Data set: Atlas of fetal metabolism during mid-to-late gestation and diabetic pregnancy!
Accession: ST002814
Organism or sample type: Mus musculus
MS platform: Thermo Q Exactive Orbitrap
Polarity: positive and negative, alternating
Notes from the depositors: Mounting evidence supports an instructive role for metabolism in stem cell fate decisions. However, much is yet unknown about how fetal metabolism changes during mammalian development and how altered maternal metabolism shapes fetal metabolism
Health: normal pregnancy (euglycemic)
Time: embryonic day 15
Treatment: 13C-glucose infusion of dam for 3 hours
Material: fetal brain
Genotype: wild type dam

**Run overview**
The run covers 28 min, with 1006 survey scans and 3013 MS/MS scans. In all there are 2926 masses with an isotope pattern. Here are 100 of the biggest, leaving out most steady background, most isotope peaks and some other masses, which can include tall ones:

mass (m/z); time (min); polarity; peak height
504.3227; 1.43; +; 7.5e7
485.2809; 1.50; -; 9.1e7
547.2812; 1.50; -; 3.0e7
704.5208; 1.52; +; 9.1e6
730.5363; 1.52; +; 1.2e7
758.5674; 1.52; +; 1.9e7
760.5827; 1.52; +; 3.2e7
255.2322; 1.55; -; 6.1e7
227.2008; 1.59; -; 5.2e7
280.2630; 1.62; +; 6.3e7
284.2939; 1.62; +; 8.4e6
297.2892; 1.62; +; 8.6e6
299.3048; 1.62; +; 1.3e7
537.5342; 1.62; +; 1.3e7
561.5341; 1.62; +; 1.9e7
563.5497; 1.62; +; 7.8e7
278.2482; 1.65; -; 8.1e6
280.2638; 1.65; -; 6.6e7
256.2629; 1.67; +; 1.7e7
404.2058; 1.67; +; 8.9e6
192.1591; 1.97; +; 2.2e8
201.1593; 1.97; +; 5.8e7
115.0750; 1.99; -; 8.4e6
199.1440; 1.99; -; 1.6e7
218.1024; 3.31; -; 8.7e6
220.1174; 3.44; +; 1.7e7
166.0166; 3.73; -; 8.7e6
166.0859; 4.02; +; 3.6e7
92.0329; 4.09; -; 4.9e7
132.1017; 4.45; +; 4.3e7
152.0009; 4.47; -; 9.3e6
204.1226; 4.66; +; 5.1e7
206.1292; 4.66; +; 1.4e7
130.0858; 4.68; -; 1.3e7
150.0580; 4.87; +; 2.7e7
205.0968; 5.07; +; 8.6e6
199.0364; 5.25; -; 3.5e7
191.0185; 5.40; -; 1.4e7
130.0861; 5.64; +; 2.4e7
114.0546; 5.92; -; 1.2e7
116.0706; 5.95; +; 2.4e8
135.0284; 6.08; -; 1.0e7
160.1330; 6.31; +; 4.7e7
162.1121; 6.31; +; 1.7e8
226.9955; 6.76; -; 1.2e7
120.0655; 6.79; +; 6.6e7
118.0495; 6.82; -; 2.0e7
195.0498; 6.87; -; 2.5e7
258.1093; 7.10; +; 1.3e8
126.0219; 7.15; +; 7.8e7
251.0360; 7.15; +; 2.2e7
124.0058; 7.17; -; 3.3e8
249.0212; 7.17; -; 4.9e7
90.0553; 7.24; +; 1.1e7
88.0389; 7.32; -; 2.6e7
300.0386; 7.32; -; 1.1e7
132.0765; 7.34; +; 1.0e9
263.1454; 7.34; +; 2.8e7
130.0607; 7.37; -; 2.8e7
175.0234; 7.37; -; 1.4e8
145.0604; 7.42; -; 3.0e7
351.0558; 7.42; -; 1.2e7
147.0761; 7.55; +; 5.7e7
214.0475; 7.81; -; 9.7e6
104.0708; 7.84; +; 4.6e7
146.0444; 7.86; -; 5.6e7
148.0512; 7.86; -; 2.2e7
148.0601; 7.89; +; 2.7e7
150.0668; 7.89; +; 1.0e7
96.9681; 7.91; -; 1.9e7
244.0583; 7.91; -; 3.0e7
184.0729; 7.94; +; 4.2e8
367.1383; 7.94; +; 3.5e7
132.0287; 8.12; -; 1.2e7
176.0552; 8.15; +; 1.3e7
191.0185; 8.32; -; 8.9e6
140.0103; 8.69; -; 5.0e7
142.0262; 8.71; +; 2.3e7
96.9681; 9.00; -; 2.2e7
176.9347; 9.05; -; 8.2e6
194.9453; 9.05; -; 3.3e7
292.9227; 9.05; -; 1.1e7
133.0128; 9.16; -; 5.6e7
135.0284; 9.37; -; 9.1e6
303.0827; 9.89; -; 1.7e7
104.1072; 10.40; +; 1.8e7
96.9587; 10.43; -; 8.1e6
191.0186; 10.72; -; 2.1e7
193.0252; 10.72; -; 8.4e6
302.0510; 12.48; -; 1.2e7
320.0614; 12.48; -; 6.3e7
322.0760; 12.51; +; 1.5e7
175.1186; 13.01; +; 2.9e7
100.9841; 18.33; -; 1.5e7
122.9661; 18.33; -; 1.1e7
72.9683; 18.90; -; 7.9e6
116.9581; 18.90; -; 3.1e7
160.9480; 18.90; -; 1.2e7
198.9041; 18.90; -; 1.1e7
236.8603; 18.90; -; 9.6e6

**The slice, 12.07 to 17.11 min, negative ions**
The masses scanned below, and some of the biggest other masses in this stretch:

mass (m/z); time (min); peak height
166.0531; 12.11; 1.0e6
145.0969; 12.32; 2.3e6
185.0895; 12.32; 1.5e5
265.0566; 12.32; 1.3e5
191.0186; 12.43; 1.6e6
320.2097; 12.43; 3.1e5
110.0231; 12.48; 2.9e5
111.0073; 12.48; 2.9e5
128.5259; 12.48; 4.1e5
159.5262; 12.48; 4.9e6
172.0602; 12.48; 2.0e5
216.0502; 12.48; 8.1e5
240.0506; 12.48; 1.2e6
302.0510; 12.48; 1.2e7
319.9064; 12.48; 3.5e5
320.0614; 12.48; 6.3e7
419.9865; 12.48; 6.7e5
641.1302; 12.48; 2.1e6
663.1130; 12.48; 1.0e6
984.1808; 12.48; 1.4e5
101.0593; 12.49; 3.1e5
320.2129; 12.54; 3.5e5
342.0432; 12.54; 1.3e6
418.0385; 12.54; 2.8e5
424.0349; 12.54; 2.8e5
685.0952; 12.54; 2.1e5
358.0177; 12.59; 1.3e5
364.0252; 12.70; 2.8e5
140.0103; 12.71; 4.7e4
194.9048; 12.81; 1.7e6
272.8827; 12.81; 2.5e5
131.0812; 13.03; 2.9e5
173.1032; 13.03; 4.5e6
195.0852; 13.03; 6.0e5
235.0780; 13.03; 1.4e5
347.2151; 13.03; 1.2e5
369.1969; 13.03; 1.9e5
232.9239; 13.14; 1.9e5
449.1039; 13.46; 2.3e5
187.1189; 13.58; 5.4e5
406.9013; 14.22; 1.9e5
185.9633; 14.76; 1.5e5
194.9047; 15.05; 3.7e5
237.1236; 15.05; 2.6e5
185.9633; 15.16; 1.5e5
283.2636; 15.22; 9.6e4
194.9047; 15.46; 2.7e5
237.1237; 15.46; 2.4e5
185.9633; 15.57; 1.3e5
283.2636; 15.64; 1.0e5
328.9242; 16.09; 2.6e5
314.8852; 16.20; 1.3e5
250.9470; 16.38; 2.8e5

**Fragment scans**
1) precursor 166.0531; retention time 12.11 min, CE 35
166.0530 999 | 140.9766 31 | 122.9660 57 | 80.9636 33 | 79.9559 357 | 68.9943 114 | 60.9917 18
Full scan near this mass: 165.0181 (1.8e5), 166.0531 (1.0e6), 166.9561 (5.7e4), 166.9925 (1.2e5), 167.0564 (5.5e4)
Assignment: Best ion formula, uncertain: C7H9N3P-. May be an in-source fragment.

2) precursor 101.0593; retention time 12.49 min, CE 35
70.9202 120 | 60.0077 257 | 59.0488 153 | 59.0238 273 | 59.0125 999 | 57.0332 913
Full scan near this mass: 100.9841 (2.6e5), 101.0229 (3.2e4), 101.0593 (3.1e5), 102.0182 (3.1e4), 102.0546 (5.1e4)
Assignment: Losses from the precursor: C2H2O to 59.0488, C3H6 to 59.0125.

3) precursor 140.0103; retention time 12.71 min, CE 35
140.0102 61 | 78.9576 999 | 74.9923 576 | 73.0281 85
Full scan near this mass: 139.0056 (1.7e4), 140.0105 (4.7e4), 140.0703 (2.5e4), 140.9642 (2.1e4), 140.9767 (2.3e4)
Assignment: Best ion formula, uncertain: C4H2N3O3-. May be an in-source fragment. Much of the strong signal is not assigned to this ion.

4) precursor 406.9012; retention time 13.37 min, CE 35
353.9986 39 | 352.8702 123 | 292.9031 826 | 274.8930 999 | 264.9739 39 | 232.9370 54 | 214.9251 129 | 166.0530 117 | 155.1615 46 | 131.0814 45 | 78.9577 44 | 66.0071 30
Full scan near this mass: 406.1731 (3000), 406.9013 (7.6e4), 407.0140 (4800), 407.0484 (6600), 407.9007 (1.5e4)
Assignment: Reads as inorganic or metal-containing ion.

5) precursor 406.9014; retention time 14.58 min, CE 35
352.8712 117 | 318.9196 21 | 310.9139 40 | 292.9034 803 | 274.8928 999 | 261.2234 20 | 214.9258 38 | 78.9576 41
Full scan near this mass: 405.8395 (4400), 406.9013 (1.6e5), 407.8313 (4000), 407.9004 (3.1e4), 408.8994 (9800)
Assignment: Reads as inorganic or metal-containing ion.

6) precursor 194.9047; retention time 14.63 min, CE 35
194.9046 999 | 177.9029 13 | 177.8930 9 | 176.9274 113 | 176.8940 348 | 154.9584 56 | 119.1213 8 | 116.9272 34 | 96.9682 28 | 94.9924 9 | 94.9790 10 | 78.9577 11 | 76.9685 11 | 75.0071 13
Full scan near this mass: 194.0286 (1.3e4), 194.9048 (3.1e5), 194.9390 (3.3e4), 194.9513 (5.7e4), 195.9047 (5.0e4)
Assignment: Reads as inorganic or metal-containing ion.

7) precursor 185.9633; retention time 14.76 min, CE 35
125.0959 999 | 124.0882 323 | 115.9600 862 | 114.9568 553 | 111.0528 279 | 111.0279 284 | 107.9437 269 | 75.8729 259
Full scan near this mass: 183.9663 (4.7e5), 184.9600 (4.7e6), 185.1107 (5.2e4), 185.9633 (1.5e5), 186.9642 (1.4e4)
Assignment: Reads as inorganic or metal-containing ion. A better scan would help confirm this.

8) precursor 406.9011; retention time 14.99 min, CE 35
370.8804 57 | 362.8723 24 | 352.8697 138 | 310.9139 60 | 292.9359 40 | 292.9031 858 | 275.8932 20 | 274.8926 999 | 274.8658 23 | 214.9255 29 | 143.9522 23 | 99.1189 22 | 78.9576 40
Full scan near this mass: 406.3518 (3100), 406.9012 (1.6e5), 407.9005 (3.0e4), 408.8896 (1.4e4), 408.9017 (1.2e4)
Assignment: Reads as inorganic or metal-containing ion.

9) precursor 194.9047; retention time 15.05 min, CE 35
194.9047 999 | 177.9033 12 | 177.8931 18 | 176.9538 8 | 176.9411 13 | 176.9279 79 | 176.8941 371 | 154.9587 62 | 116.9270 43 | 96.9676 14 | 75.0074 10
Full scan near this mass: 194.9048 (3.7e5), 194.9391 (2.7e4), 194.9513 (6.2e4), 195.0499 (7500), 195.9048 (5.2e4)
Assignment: Reads as inorganic or metal-containing ion.

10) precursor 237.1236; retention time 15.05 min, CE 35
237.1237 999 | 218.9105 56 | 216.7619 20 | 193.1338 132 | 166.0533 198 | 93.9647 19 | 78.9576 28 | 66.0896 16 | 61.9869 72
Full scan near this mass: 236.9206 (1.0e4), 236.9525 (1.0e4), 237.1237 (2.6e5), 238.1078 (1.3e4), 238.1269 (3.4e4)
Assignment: Best ion formula, uncertain: C12H17N2O3-. A better scan would help confirm this.

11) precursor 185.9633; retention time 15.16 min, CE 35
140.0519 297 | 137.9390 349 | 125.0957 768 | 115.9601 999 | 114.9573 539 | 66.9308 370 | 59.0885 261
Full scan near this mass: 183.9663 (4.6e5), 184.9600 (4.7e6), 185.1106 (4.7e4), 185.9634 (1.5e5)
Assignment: Reads as inorganic or metal-containing ion.

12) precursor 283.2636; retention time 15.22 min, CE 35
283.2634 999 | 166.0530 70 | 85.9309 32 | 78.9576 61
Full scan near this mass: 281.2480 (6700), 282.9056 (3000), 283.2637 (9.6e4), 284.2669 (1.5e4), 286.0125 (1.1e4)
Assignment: Composition C18H35O2-; not identified further.

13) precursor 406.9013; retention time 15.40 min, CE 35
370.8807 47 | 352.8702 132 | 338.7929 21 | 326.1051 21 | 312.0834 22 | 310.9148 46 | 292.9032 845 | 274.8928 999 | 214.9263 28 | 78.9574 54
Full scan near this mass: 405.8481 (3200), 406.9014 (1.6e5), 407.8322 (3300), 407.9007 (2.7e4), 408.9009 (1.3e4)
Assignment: Reads as inorganic or metal-containing ion.

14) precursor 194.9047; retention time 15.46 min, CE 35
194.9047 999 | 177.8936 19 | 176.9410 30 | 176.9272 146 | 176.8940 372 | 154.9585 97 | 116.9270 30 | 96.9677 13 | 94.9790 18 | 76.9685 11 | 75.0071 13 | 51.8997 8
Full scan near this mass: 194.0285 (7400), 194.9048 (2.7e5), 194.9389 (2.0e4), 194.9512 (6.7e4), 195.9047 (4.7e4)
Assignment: Reads as inorganic or metal-containing ion.

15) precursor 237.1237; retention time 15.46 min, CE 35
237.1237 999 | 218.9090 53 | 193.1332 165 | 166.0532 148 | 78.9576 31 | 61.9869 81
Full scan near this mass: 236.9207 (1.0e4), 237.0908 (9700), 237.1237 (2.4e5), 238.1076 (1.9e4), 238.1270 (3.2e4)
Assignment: Best ion formula, uncertain: C12H17N2O3-. A better scan would help confirm this.

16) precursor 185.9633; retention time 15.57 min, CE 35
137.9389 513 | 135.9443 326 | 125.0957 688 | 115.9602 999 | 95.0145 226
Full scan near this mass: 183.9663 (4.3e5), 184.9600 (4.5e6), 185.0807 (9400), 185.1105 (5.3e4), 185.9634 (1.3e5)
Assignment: Reads as inorganic or metal-containing ion.

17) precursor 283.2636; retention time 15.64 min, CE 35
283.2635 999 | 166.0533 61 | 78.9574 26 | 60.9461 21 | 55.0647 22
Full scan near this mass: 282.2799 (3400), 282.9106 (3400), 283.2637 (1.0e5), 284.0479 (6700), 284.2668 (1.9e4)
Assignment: Composition C18H35O2-; not identified further.

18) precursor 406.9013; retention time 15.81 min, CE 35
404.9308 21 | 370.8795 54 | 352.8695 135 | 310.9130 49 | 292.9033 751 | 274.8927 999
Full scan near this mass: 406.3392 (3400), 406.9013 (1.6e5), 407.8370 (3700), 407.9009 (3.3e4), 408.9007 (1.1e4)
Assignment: Reads as inorganic or metal-containing ion.

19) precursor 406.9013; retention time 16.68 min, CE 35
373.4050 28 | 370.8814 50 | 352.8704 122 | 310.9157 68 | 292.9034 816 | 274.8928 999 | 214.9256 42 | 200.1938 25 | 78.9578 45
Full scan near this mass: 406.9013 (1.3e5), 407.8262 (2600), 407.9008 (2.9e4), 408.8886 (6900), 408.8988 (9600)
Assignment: Reads as inorganic or metal-containing ion.

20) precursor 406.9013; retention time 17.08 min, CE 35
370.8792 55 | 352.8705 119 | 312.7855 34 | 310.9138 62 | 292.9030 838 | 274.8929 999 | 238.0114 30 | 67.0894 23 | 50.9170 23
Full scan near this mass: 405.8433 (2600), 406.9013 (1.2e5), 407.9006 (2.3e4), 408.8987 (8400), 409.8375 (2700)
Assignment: Reads as inorganic or metal-containing ion.

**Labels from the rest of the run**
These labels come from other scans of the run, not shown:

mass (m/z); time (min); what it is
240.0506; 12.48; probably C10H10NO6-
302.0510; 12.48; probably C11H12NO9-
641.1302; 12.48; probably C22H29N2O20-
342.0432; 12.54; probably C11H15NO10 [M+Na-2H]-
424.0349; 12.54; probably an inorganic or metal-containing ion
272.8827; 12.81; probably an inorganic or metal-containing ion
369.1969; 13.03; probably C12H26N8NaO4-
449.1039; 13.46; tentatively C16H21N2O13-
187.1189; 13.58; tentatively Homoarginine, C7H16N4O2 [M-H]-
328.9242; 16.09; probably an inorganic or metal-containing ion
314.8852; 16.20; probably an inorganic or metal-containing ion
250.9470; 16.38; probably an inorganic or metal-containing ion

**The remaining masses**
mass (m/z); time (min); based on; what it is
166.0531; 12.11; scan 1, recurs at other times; tentatively C7H9N3P- (perhaps background, or a peak's tail)
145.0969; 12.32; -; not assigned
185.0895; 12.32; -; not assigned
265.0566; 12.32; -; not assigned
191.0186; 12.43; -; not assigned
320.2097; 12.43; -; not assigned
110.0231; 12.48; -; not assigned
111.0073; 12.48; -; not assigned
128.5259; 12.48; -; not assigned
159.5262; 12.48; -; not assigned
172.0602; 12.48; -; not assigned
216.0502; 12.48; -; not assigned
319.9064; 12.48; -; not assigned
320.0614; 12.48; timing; probably [M-H]- of the molecule that gives 342.0432 (C11H15NO10)
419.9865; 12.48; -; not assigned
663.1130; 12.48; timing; probably [2M+Na-2H]- of the molecule that gives 342.0432 (C11H15NO10)
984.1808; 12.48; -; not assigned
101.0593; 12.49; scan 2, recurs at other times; not assigned (perhaps background, or a peak's tail)
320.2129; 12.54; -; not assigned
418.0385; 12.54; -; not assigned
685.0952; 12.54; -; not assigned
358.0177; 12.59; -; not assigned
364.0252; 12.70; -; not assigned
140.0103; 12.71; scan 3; tentatively C4H2N3O3- (the spectrum may be mixed)
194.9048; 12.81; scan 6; probably an inorganic or metal-containing ion
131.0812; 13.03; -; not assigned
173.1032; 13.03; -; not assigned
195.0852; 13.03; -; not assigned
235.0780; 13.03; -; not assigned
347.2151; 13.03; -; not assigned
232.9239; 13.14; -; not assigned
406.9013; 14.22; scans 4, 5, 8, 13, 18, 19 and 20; probably an inorganic or metal-containing ion
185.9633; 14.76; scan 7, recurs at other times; probably an inorganic or metal-containing ion (perhaps background, or a peak's tail)
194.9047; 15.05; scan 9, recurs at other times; probably an inorganic or metal-containing ion (perhaps background, or a peak's tail)
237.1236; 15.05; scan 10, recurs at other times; tentatively C12H17N2O3- (perhaps background, or a peak's tail)
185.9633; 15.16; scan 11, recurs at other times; probably an inorganic or metal-containing ion (perhaps background, or a peak's tail)
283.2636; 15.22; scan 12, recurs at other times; probably C18H35O2- (perhaps background, or a peak's tail)
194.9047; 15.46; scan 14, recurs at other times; probably an inorganic or metal-containing ion (perhaps background, or a peak's tail)
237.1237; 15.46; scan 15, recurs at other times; tentatively C12H17N2O3- (perhaps background, or a peak's tail)
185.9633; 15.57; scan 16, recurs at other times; probably an inorganic or metal-containing ion (perhaps background, or a peak's tail)
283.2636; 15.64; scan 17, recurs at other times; probably C18H35O2- (perhaps background, or a peak's tail)

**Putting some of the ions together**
- At 12.54 min, 3 masses probably come from one molecule, C11H15NO10: 342.0432 [M+Na-2H]-, 320.0614 [M-H]- and 663.1130 [2M+Na-2H]-.